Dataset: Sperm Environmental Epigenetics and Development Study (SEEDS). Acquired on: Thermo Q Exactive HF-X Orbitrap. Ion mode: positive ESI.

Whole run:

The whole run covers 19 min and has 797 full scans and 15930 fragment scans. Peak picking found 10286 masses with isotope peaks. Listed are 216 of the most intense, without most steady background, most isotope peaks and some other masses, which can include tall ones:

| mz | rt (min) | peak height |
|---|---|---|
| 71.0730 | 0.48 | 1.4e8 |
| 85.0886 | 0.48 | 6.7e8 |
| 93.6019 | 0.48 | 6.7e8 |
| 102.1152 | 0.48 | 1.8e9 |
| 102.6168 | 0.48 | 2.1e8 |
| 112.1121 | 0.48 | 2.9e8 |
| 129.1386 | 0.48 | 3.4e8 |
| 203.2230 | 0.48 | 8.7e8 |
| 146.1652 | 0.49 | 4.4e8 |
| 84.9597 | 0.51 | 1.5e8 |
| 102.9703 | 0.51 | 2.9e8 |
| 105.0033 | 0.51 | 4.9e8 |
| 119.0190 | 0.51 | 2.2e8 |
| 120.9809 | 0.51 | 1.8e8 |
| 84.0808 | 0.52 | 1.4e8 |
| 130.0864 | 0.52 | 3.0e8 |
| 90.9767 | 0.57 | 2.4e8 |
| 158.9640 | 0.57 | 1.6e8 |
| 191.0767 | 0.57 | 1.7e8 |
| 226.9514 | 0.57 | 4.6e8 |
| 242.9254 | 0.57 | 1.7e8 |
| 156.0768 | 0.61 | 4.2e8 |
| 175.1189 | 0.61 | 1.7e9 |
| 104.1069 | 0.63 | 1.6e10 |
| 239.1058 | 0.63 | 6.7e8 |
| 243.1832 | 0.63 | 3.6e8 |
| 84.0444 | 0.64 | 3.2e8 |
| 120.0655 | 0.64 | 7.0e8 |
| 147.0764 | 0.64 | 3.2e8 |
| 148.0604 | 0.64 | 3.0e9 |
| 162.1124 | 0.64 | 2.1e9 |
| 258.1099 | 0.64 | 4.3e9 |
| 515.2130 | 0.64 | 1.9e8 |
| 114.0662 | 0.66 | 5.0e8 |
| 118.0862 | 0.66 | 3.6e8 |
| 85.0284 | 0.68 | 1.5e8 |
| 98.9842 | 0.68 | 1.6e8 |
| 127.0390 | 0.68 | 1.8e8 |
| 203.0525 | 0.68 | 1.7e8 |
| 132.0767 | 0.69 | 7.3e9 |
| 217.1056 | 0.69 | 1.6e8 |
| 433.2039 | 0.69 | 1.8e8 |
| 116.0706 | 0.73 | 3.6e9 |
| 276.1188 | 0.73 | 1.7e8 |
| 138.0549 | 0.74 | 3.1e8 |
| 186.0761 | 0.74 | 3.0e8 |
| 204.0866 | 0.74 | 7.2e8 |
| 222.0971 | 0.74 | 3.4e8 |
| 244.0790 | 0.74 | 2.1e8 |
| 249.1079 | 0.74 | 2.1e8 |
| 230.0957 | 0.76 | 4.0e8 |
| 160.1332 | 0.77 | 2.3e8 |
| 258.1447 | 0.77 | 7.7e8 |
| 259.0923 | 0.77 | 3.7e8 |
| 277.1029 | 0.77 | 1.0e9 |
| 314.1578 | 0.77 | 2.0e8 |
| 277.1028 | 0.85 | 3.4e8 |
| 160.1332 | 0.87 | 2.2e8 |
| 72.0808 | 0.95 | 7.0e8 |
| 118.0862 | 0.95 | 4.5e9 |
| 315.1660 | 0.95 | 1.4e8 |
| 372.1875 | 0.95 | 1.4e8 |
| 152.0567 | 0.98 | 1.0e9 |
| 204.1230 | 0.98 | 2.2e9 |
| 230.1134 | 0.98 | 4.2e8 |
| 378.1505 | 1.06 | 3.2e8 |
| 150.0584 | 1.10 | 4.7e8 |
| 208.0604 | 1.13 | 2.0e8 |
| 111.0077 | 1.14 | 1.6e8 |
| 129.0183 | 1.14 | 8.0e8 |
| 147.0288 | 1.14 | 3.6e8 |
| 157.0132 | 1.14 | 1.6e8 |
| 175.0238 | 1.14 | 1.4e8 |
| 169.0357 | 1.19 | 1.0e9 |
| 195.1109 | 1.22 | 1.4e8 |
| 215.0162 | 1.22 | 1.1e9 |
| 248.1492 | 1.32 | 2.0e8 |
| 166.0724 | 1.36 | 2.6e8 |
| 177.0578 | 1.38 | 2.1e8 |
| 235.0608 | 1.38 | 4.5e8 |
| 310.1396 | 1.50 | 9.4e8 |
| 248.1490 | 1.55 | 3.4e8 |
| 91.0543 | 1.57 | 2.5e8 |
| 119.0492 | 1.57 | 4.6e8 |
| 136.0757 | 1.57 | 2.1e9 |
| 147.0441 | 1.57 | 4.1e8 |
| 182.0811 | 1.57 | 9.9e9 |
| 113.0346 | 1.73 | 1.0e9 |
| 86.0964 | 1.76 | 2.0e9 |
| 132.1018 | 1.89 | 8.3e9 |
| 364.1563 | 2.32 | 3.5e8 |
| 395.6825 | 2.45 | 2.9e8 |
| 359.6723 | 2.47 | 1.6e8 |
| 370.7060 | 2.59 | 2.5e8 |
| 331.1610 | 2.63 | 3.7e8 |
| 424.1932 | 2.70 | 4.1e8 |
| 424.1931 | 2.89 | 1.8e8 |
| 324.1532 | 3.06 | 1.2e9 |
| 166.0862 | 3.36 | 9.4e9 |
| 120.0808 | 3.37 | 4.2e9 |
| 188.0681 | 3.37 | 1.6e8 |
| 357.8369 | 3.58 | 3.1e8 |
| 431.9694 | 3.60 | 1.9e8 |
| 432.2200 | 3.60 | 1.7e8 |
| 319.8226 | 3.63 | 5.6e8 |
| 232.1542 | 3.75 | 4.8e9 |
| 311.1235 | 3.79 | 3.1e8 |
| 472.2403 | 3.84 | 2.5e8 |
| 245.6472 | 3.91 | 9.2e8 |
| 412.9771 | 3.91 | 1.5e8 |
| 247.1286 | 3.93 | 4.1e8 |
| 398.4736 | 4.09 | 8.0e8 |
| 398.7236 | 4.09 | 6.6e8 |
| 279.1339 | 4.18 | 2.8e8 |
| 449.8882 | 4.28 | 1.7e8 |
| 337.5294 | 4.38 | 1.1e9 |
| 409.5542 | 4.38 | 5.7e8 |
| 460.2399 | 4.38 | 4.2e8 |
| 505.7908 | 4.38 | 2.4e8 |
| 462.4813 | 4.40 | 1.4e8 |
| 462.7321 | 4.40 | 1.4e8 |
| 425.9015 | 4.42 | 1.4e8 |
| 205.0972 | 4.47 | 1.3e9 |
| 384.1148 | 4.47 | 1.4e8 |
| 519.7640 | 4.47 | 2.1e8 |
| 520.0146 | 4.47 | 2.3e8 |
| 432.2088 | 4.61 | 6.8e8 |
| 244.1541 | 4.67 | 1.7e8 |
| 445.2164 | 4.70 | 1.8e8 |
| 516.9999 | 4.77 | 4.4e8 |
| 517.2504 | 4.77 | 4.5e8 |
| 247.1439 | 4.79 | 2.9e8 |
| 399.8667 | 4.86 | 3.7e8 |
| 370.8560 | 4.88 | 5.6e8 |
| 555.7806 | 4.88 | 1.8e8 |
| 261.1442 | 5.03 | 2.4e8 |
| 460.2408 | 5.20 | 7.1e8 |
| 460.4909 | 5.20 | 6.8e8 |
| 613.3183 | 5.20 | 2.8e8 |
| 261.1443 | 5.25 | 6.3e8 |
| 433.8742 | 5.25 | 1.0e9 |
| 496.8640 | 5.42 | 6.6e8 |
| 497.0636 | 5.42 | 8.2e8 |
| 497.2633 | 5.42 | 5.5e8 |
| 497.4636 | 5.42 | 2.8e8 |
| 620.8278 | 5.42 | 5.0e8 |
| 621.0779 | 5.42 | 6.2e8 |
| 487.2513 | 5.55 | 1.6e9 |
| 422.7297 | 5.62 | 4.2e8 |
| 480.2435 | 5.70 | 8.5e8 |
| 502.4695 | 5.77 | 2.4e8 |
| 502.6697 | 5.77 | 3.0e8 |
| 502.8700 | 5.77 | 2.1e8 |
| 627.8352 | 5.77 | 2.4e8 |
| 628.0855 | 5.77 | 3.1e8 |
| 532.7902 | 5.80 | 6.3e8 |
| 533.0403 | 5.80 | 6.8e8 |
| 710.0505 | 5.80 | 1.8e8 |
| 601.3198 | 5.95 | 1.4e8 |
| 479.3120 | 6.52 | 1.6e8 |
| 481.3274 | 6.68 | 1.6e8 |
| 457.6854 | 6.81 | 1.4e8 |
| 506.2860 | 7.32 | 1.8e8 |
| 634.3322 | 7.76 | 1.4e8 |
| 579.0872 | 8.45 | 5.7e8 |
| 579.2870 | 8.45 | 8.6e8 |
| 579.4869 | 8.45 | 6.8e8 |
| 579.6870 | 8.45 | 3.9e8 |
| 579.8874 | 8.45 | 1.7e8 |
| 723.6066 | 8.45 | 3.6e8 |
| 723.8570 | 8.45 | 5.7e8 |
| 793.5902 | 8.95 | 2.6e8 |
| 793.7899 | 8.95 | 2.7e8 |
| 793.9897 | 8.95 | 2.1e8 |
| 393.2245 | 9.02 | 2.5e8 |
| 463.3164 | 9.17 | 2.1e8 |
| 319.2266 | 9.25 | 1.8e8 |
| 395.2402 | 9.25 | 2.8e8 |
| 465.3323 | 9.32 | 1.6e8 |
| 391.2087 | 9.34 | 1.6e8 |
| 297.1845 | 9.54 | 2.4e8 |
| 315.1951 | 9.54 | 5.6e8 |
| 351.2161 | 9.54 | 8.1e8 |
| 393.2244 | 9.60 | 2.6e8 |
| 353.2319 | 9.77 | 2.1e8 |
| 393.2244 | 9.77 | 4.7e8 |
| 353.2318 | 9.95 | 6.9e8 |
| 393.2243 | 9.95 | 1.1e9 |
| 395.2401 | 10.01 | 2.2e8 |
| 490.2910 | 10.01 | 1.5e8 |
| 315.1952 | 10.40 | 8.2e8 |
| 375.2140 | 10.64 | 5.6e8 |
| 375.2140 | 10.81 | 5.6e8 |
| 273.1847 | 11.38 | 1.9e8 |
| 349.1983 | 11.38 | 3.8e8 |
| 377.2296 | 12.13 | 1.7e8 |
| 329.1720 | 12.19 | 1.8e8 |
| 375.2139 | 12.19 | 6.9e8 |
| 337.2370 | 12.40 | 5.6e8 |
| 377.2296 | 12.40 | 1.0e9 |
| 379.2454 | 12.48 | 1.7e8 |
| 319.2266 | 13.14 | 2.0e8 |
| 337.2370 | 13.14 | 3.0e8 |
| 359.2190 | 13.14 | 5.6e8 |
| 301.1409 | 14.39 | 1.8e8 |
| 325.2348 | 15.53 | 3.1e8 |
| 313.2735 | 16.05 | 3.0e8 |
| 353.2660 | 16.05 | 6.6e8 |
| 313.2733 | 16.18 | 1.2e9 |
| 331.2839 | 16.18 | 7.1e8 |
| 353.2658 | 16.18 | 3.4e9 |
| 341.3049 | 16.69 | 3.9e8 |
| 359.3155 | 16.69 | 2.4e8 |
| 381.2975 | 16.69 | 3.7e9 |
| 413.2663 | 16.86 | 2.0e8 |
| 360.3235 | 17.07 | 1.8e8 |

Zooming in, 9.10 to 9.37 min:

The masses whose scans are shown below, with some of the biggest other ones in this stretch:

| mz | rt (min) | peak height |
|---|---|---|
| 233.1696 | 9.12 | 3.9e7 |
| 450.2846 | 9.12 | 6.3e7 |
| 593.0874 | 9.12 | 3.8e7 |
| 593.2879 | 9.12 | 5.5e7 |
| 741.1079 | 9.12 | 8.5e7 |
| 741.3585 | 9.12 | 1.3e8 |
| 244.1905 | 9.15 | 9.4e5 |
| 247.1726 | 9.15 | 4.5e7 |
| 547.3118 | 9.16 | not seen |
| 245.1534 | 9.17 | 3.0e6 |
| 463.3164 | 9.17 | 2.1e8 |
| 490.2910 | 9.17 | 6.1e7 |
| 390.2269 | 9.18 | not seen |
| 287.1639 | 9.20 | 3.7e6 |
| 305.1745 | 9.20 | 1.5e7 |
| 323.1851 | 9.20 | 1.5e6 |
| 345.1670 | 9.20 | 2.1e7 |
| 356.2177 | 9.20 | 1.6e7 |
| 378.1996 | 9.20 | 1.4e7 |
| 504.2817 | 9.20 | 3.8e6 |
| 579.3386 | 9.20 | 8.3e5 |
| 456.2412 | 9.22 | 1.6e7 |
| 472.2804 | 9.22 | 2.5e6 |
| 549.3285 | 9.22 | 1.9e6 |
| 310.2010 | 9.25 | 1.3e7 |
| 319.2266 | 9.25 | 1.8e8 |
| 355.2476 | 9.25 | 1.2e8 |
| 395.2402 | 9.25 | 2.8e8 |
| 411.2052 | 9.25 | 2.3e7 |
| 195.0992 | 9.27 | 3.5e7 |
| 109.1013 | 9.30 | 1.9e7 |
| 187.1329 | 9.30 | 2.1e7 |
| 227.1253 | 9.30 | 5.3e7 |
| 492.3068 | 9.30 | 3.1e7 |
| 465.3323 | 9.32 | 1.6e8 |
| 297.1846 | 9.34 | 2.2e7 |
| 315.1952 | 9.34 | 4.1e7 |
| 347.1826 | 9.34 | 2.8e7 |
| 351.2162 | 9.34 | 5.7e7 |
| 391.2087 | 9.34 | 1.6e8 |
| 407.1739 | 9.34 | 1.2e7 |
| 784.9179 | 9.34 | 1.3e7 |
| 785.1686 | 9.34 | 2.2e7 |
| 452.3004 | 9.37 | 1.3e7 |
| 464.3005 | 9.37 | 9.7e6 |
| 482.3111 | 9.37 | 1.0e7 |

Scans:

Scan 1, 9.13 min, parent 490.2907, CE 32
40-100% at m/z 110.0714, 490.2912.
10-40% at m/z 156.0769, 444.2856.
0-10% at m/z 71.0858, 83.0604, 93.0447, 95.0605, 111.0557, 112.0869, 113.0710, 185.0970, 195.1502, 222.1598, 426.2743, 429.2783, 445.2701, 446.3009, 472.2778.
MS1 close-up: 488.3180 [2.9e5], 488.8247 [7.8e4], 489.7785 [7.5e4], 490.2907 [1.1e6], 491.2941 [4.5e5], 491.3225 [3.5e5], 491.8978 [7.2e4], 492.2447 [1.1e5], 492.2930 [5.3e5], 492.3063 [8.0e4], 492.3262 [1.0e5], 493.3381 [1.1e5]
Likely formula C26H39N3O6 ([M+H]+, ion C26H40N3O6+).
Peak formulas, by exact mass: m/z 83.0604 C4H7N2+; m/z 95.0605 C5H7N2+; m/z 110.0714 C5H8N3+; m/z 112.0869 C5H10N3+; m/z 156.0769 C6H10N3O2+; m/z 222.1598 C12H20N3O+; m/z 426.2743 C25H36N3O3+ loss of CH2O2 + H2O; m/z 444.2856 C25H38N3O4+ loss of CH2O2; m/z 446.3009 C25H40N3O4+ loss of CO2; m/z 490.2912 C26H40N3O6+ (precursor)
Structure candidates for C26H39N3O6 [M+H]+, most likely first: 0.09 O=C(CCCCCCC1C(=O)C=CC1C=CC(O)CCCCCO)NC(Cc1cnc[nH]1)C(=O)O (in silico); 0.04 CCCCCC(O)C=CC1C(O)CC(=O)C1CC=CCCCC(=O)NC(Cc1cnc[nH]1)C(=O)O (in silico); 0.87 other

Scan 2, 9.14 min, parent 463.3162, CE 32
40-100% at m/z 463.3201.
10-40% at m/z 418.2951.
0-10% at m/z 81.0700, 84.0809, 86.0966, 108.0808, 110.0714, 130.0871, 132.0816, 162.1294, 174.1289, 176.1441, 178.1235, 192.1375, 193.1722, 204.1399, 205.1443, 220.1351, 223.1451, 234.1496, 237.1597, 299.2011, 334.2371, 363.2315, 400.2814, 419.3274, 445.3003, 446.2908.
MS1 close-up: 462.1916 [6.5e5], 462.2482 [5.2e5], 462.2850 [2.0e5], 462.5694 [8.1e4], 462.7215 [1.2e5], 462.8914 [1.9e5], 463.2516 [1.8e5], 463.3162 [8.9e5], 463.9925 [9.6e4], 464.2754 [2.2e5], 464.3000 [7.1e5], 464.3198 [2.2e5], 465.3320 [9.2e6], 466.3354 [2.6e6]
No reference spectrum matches. No formula scored well. Precursor loses CH3NO to 418.2951. Fragments with one fitting formula: 110.0714 C5H8N3+, 108.0808 C7H10N+, 86.0966 C5H12N+, 84.0809 C5H10N+.

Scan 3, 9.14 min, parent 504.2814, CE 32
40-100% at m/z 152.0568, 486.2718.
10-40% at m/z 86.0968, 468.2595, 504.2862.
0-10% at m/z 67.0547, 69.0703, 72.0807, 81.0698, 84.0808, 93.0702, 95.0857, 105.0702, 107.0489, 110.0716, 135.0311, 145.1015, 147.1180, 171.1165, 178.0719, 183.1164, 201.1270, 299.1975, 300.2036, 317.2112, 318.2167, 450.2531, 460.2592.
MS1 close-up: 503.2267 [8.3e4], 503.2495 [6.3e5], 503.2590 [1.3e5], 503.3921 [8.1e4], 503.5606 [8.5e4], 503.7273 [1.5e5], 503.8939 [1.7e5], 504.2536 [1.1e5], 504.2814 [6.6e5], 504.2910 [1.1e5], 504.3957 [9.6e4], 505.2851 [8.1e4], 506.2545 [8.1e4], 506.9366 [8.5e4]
Likely formula C25H37N5O6 ([M+H]+, ion C25H38N5O6+). The spectrum may be mixed.
Peak formulas, by exact mass: m/z 72.0807 C4H10N+; m/z 81.0698 C6H9+; m/z 86.0968 C5H12N+; m/z 110.0716 C5H8N3+; m/z 152.0568 C5H6N5O+; m/z 299.1975 C15H27N2O4+; m/z 300.2036 C13H26N5O3+; m/z 468.2595 C25H34N5O4+ loss of 2 H2O; m/z 486.2718 C25H36N5O5+ loss of H2O; m/z 504.2862 C25H38N5O6+ (precursor)
Structure candidates for C25H37N5O6 [M+H]+, most likely first: 0.14 O=C(CCCCCCC1C(=O)CC(O)C1C=CC(O)CCCCCO)Nc1nc2[nH]cnc2c(=O)[nH]1 (in silico); 0.86 other

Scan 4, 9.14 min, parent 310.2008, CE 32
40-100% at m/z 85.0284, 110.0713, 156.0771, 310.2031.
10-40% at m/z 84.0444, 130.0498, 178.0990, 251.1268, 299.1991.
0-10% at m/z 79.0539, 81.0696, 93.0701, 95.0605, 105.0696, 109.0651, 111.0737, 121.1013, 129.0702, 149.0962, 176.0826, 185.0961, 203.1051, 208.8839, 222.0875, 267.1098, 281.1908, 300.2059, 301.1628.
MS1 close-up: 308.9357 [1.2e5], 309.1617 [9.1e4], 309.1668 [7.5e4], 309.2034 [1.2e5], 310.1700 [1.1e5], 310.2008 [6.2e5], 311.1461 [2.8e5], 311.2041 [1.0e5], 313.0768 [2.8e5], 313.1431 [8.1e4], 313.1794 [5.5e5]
acylcarnitine; CAR 10:3; C17H27NO4; [M+H]+.
Peak formulas, by exact mass: m/z 79.0539 C6H7+; m/z 81.0696 C6H9+; m/z 84.0444 C4H6NO+; m/z 85.0284 C4H5O2+; m/z 93.0701 C7H9+; m/z 121.1013 C9H13+ loss of C8H15NO4; m/z 129.0702 C10H9+; m/z 130.0498 C5H8NO3+ loss of C12H20O; m/z 149.0962 C10H13O+ loss of C7H15NO3; m/z 178.0990 C11H14O2+•; m/z 310.2031 C17H28NO4+ (precursor)

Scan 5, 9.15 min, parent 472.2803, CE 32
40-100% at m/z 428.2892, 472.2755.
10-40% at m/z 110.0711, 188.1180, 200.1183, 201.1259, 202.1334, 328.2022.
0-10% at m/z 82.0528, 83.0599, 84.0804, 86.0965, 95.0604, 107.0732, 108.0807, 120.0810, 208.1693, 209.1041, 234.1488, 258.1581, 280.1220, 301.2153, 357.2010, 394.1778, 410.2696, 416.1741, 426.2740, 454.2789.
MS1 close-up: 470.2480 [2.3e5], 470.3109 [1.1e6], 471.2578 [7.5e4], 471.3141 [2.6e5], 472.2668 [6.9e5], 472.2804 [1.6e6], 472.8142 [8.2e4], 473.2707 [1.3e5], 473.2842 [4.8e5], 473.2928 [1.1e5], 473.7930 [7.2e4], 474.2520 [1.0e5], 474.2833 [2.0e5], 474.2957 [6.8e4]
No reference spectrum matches. No formula scored well. Fragments with one fitting formula: 110.0711 C5H8N3+, 108.0807 C7H10N+, 95.0604 C5H7N2+, 86.0965 C5H12N+.

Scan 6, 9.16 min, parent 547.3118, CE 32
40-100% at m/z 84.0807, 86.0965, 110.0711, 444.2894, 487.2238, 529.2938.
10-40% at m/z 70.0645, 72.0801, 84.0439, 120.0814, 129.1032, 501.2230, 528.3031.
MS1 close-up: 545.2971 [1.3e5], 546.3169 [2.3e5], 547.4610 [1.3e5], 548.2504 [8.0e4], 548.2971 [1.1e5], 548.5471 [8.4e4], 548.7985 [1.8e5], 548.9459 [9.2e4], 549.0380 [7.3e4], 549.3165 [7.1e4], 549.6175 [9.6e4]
The ion is C28H43N4O7+. This scan alone may not settle the call.
Peak formulas, by exact mass: m/z 70.0645 C4H8N+; m/z 72.0801 C4H10N+; m/z 84.0439 C4H6NO+; m/z 84.0807 C5H10N+; m/z 86.0965 C5H12N+; m/z 110.0711 C5H8N3+; m/z 120.0814 C8H10N+; m/z 129.1032 C6H13N2O+

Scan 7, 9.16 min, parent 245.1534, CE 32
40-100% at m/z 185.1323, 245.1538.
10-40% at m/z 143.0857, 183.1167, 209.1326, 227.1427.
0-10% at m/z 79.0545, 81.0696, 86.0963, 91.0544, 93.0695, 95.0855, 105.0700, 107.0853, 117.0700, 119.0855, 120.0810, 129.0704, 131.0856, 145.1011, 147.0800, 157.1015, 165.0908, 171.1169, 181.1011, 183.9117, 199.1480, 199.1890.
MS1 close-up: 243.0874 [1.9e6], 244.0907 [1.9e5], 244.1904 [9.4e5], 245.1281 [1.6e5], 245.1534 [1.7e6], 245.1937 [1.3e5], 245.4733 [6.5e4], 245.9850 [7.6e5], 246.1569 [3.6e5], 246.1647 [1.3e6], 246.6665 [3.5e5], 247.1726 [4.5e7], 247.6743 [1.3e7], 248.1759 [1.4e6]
The ion is C16H21O2+.
Peak formulas, by exact mass: m/z 79.0545 C6H7+ loss of C10H14O2; m/z 81.0696 C6H9+ loss of C10H12O2; m/z 91.0544 C7H7+ loss of C9H14O2; m/z 93.0695 C7H9+ loss of C9H12O2; m/z 95.0855 C7H11+ loss of C9H10O2; m/z 105.0700 C8H9+ loss of C8H12O2; m/z 107.0853 C8H11+ loss of C8H10O2; m/z 117.0700 C9H9+ loss of C7H12O2; m/z 119.0855 C9H11+ loss of C7H10O2; m/z 129.0704 C10H9+ loss of C6H12O2; m/z 131.0856 C10H11+ loss of C6H10O2; m/z 143.0857 C11H11+ loss of C5H10O2; m/z 145.1011 C11H13+ loss of C5H8O2; m/z 147.0800 C10H11O+ loss of C6H10O; m/z 157.1015 C12H13+ loss of C4H8O2; m/z 165.0908 C10H13O2+ loss of C6H8; m/z 171.1169 C13H15+ loss of C3H6O2; m/z 181.1011 C14H13+; m/z 183.1167 C14H15+ loss of C2H6O2; m/z 185.1323 C14H17+ loss of C2H4O2; m/z 199.1480 C15H19+ loss of CH2O2; m/z 209.1326 C16H17+ loss of 2 H2O; m/z 227.1427 C16H19O+ loss of H2O; m/z 245.1538 C16H21O2+ (precursor)

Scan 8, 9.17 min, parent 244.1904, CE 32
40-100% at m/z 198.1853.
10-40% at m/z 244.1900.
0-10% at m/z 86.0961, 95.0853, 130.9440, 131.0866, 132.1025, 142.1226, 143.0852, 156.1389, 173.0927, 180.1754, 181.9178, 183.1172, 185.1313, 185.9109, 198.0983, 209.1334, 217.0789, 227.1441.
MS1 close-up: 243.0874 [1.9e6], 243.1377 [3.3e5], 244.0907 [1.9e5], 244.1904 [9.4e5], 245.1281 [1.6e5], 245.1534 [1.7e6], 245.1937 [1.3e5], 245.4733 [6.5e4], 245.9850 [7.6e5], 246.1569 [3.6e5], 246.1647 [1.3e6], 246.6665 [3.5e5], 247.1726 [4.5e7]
Likely formula C13H25NO3 ([M+H]+, ion C13H26NO3+).
Peak formulas, by exact mass: m/z 86.0961 C5H12N+ loss of C8H14O3; m/z 142.1226 C8H16NO+ loss of C5H10O2; m/z 198.1853 C12H24NO+ loss of CH2O2; m/z 244.1900 C13H26NO3+ (precursor)

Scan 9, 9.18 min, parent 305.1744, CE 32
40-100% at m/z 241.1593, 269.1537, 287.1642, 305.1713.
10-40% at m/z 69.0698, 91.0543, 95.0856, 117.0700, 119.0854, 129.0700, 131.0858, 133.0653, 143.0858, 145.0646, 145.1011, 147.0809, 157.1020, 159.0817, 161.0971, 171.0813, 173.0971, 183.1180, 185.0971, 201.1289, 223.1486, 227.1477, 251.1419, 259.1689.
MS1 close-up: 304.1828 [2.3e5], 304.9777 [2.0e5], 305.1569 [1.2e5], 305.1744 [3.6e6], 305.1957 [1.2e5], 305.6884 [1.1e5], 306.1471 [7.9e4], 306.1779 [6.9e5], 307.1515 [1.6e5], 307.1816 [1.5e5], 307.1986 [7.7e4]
The ion is C18H25O4+.
Peak formulas, by exact mass: m/z 69.0698 C5H9+; m/z 91.0543 C7H7+; m/z 95.0856 C7H11+; m/z 117.0700 C9H9+ loss of C9H16O4; m/z 119.0854 C9H11+ loss of C9H14O4; m/z 129.0700 C10H9+ loss of C8H16O4; m/z 131.0858 C10H11+ loss of C8H14O4; m/z 133.0653 C9H9O+ loss of C9H16O3; m/z 143.0858 C11H11+ loss of C7H14O4; m/z 145.0646 C10H9O+ loss of C8H16O3; m/z 145.1011 C11H13+ loss of C7H12O4; m/z 147.0809 C10H11O+ loss of C8H14O3; m/z 157.1020 C12H13+ loss of C6H12O4; m/z 161.0971 C11H13O+ loss of C7H12O3; m/z 171.0813 C12H11O+ loss of C6H14O3; m/z 173.0971 C12H13O+ loss of C6H12O3; m/z 185.0971 C13H13O+ loss of C5H12O3; m/z 223.1486 C17H19+; m/z 241.1593 C17H21O+ loss of CH2O2 + H2O; m/z 259.1689 C17H23O2+ loss of CH2O2; m/z 269.1537 C18H21O2+ loss of 2 H2O; m/z 287.1642 C18H23O3+ loss of H2O; m/z 305.1713 C18H25O4+ (precursor)

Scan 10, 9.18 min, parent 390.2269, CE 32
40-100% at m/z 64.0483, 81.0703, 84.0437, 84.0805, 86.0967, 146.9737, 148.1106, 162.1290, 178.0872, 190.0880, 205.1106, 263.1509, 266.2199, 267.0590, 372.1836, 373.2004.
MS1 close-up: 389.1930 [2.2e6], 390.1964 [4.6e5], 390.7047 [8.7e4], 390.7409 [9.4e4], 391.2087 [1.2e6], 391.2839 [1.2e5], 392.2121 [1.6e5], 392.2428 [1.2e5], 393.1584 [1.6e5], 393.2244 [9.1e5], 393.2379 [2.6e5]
The ion is C22H32NO5+. This scan alone may not settle the call.
Peak formulas, by exact mass: m/z 81.0703 C6H9+; m/z 84.0437 C4H6NO+; m/z 84.0805 C5H10N+; m/z 86.0967 C5H12N+; m/z 178.0872 C10H12NO2+; m/z 205.1106 C12H15NO2+•; m/z 263.1509 C15H21NO3+•; m/z 373.2004 C22H29O5+ loss of NH3

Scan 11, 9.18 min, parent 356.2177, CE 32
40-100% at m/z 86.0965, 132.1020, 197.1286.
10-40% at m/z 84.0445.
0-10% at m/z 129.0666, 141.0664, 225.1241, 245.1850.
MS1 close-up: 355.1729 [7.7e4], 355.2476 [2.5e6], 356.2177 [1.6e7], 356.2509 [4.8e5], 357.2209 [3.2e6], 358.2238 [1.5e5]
The ion is C17H30N3O5+.
Peak formulas, by exact mass: m/z 84.0445 C4H6NO+; m/z 86.0965 C5H12N+; m/z 132.1020 C6H14NO2+; m/z 197.1286 C10H17N2O2+ loss of C7H13NO3; m/z 225.1241 C11H17N2O3+ loss of C6H13NO2

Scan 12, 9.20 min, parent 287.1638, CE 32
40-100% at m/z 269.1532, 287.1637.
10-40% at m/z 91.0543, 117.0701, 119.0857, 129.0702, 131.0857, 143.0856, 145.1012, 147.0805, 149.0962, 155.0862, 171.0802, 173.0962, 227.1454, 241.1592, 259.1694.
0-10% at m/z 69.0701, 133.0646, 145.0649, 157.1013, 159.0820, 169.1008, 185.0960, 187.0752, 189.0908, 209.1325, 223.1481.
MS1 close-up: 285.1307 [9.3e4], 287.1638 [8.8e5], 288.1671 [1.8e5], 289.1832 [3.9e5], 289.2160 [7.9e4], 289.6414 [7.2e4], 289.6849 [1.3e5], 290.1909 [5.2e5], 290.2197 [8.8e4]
Elutes with scan 9, which has this ion among its fragments, so it may be a piece formed before the scan. Going by this scan only: The ion is C18H23O3+.
Peak formulas, by exact mass: m/z 69.0701 C5H9+; m/z 91.0543 C7H7+ loss of C11H16O3; m/z 117.0701 C9H9+ loss of C9H14O3; m/z 119.0857 C9H11+ loss of C9H12O3; m/z 129.0702 C10H9+ loss of C8H14O3; m/z 131.0857 C10H11+ loss of C8H12O3; m/z 133.0646 C9H9O+ loss of C9H14O2; m/z 143.0856 C11H11+ loss of C7H12O3; m/z 145.0649 C10H9O+ loss of C8H14O2; m/z 145.1012 C11H13+ loss of C7H10O3; m/z 147.0805 C10H11O+ loss of C8H12O2; m/z 149.0962 C10H13O+ loss of C8H10O2; m/z 155.0862 C12H11+ loss of C6H12O3; m/z 157.1013 C12H13+ loss of C6H10O3; m/z 169.1008 C13H13+ loss of C5H10O3; m/z 171.0802 C12H11O+ loss of C6H12O2; m/z 173.0962 C12H13O+ loss of C6H10O2; m/z 185.0960 C13H13O+ loss of C5H10O2; m/z 187.0752 C12H11O2+ loss of C6H12O; m/z 189.0908 C12H13O2+ loss of C6H10O; m/z 209.1325 C16H17+ loss of C2H6O3; m/z 223.1481 C17H19+ loss of CH2O2 + H2O; m/z 241.1592 C17H21O+ loss of CH2O2; m/z 259.1694 C17H23O2+ loss of CO; m/z 269.1532 C18H21O2+ loss of H2O; m/z 287.1637 C18H23O3+ (precursor)

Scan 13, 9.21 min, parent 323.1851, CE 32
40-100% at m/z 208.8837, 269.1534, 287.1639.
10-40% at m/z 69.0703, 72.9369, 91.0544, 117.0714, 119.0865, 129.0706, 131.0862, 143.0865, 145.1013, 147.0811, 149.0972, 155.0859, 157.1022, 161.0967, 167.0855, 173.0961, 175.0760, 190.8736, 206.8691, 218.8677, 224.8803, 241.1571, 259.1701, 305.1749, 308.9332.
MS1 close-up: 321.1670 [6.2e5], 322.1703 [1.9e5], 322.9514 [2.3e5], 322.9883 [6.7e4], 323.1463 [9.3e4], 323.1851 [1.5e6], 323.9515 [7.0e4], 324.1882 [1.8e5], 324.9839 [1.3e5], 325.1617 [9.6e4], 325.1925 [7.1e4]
The ion is C18H27O5+. Another ion of the same compound would help confirm this.
Peak formulas, by exact mass: m/z 69.0703 C5H9+; m/z 91.0544 C7H7+; m/z 119.0865 C9H11+; m/z 129.0706 C10H9+ loss of C8H18O5; m/z 131.0862 C10H11+ loss of C8H16O5; m/z 143.0865 C11H11+ loss of C7H16O5; m/z 145.1013 C11H13+ loss of C7H14O5; m/z 147.0811 C10H11O+ loss of C8H16O4; m/z 149.0972 C10H13O+ loss of C8H14O4; m/z 155.0859 C12H11+; m/z 157.1022 C12H13+ loss of C6H14O5; m/z 161.0967 C11H13O+ loss of C7H14O4; m/z 167.0855 C13H11+; m/z 173.0961 C12H13O+ loss of C6H14O4; m/z 175.0760 C11H11O2+ loss of C7H16O3; m/z 259.1701 C17H23O2+ loss of CH2O2 + H2O; m/z 269.1534 C18H21O2+ loss of 3 H2O; m/z 287.1639 C18H23O3+ loss of 2 H2O; m/z 305.1749 C18H25O4+ loss of H2O

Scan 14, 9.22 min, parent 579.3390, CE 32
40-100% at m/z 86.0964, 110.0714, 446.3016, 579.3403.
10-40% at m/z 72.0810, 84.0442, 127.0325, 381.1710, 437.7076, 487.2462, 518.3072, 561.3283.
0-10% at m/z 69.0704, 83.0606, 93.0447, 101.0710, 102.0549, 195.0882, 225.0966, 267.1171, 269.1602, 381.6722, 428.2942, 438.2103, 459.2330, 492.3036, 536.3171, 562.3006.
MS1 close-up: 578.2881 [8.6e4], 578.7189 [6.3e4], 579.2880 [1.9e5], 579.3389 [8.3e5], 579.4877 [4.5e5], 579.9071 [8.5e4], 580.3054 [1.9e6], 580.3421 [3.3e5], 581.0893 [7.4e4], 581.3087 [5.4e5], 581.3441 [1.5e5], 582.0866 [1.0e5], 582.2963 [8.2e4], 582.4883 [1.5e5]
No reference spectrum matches. No formula scored well. Precursor loses H2O to 561.3283. Fragments with one fitting formula: 110.0714 C5H8N3+, 102.0549 C4H8NO2+, 93.0447 C5H5N2+, 86.0964 C5H12N+, 84.0442 C4H6NO+, 72.0810 C4H10N+.

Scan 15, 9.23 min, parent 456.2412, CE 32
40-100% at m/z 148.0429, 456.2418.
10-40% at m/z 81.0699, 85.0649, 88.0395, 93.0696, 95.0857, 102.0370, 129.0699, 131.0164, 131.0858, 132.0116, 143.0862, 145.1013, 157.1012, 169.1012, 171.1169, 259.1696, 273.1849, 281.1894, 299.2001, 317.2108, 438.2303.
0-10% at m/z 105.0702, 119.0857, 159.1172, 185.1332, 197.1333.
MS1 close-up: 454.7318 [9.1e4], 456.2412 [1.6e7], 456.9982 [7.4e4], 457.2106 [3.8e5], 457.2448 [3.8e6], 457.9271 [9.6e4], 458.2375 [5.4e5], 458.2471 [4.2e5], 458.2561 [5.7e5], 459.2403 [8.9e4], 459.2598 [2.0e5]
The ion is C23H38NO6S+.
Peak formulas, by exact mass: m/z 81.0699 C6H9+; m/z 85.0649 C5H9O+; m/z 88.0395 C3H6NO2+; m/z 93.0696 C7H9+; m/z 95.0857 C7H11+; m/z 102.0370 C4H8NS+; m/z 105.0702 C8H9+; m/z 119.0857 C9H11+; m/z 129.0699 C10H9+; m/z 131.0164 C5H7O2S+; m/z 131.0858 C10H11+; m/z 132.0116 C4H6NO2S+; m/z 143.0862 C11H11+; m/z 145.1013 C11H13+; m/z 148.0429 C5H10NO2S+; m/z 157.1012 C12H13+; m/z 159.1172 C12H15+; m/z 169.1012 C13H13+; m/z 171.1169 C13H15+; m/z 185.1332 C14H17+; m/z 197.1333 C15H17+; m/z 259.1696 C17H23O2+ loss of C6H15NO4S; m/z 273.1849 C18H25O2+ loss of C5H13NO4S; m/z 281.1894 C20H25O+; m/z 299.2001 C20H27O2+; m/z 317.2108 C20H29O3+ loss of C3H9NO3S; m/z 438.2303 C23H36NO5S+ loss of H2O; m/z 456.2418 C23H38NO6S+ (precursor)

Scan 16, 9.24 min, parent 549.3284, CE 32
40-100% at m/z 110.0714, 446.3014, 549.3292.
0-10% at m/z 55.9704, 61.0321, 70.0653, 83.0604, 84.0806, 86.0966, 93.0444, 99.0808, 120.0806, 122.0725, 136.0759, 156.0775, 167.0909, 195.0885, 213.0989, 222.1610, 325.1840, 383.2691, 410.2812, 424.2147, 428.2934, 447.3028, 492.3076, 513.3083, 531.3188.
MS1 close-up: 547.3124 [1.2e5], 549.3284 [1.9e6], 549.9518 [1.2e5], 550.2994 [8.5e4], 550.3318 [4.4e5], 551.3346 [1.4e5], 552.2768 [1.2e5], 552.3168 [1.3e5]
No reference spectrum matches. Ranked ion formulas (unconfirmed): C28H45N4O7+, score 0.44. Fragments with one fitting formula: 110.0714 C5H8N3+.

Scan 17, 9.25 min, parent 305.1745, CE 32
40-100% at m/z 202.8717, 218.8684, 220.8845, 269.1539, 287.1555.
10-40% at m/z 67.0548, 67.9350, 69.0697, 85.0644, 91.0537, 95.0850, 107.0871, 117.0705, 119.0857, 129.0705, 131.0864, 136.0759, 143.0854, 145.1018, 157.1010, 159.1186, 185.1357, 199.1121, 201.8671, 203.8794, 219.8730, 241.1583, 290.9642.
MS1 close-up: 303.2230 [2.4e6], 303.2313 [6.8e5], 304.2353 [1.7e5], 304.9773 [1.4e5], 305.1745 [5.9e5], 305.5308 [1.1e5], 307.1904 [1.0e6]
Appears at about the same time as scan 13, and together they fit one molecule, C18H26O5, as [M+H]+ there and [M+H-H2O]+ here. That would make the ion C18H25O4+.

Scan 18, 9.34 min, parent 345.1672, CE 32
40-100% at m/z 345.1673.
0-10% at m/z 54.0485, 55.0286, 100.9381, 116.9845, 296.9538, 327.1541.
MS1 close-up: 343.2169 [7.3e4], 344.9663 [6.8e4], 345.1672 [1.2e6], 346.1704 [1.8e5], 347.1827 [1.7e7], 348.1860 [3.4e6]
Comes out with scan 13, and the two masses fit one molecule, C18H26O5, as [M+H]+ there and [M+Na]+ here. That would make the ion C18H26NaO5+.

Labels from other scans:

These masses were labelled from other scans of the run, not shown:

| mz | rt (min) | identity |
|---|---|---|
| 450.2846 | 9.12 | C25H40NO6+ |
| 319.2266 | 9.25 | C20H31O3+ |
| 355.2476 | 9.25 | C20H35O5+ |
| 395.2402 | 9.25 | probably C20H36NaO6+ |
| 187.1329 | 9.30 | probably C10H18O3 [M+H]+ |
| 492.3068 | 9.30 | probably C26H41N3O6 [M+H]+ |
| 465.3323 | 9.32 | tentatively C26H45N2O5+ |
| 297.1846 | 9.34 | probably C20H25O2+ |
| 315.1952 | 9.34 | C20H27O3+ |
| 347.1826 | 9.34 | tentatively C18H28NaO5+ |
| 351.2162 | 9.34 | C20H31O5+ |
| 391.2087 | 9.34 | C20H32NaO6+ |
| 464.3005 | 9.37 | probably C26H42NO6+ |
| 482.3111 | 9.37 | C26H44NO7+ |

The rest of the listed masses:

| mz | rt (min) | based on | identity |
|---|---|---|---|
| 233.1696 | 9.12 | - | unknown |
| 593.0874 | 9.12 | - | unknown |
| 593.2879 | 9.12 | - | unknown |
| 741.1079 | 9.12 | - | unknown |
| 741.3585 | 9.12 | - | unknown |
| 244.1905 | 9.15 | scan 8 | probably C13H25NO3 [M+H]+ |
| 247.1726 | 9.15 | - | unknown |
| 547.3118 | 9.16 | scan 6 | probably C28H43N4O7+ (not in the survey scan, so doubtful) |
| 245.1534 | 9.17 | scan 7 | C16H21O2+ |
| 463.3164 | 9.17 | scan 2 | unknown |
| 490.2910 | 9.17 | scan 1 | probably C26H39N3O6 [M+H]+ |
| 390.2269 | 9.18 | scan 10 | probably C22H32NO5+ (not in the survey scan, so doubtful) |
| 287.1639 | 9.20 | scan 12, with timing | probably [M+H-2H2O]+ of the molecule that gives 323.1851 (C18H26O5) |
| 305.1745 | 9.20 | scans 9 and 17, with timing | probably [M+H-H2O]+ of the molecule that gives 323.1851 (C18H26O5) |
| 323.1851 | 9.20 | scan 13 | probably C18H27O5+, which with 345.1670, 305.1745 and 287.1639 fits [M+H]+ of C18H26O5 |
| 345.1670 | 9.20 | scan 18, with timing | probably [M+Na]+ of the molecule that gives 323.1851 (C18H26O5) |
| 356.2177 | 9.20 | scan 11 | C17H30N3O5+ |
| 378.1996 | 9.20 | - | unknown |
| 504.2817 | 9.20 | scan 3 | probably C25H37N5O6 [M+H]+ (the spectrum may be mixed) |
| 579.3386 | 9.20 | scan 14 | unknown |
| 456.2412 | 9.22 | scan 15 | C23H38NO6S+ |
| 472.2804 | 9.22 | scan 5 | unknown |
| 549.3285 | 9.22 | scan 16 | unknown |
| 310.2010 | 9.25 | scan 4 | CAR 10:3, C17H27NO4 [M+H]+ |
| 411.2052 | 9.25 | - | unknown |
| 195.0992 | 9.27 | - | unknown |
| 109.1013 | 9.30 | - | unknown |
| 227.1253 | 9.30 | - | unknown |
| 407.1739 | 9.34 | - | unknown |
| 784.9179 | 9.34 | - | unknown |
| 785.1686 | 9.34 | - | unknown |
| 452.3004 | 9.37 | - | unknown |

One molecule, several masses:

- At 9.20 min, 4 masses probably come from one molecule, C18H26O5: 323.1851 [M+H]+, 345.1670 [M+Na]+, 305.1745 [M+H-H2O]+ and 287.1639 [M+H-2H2O]+.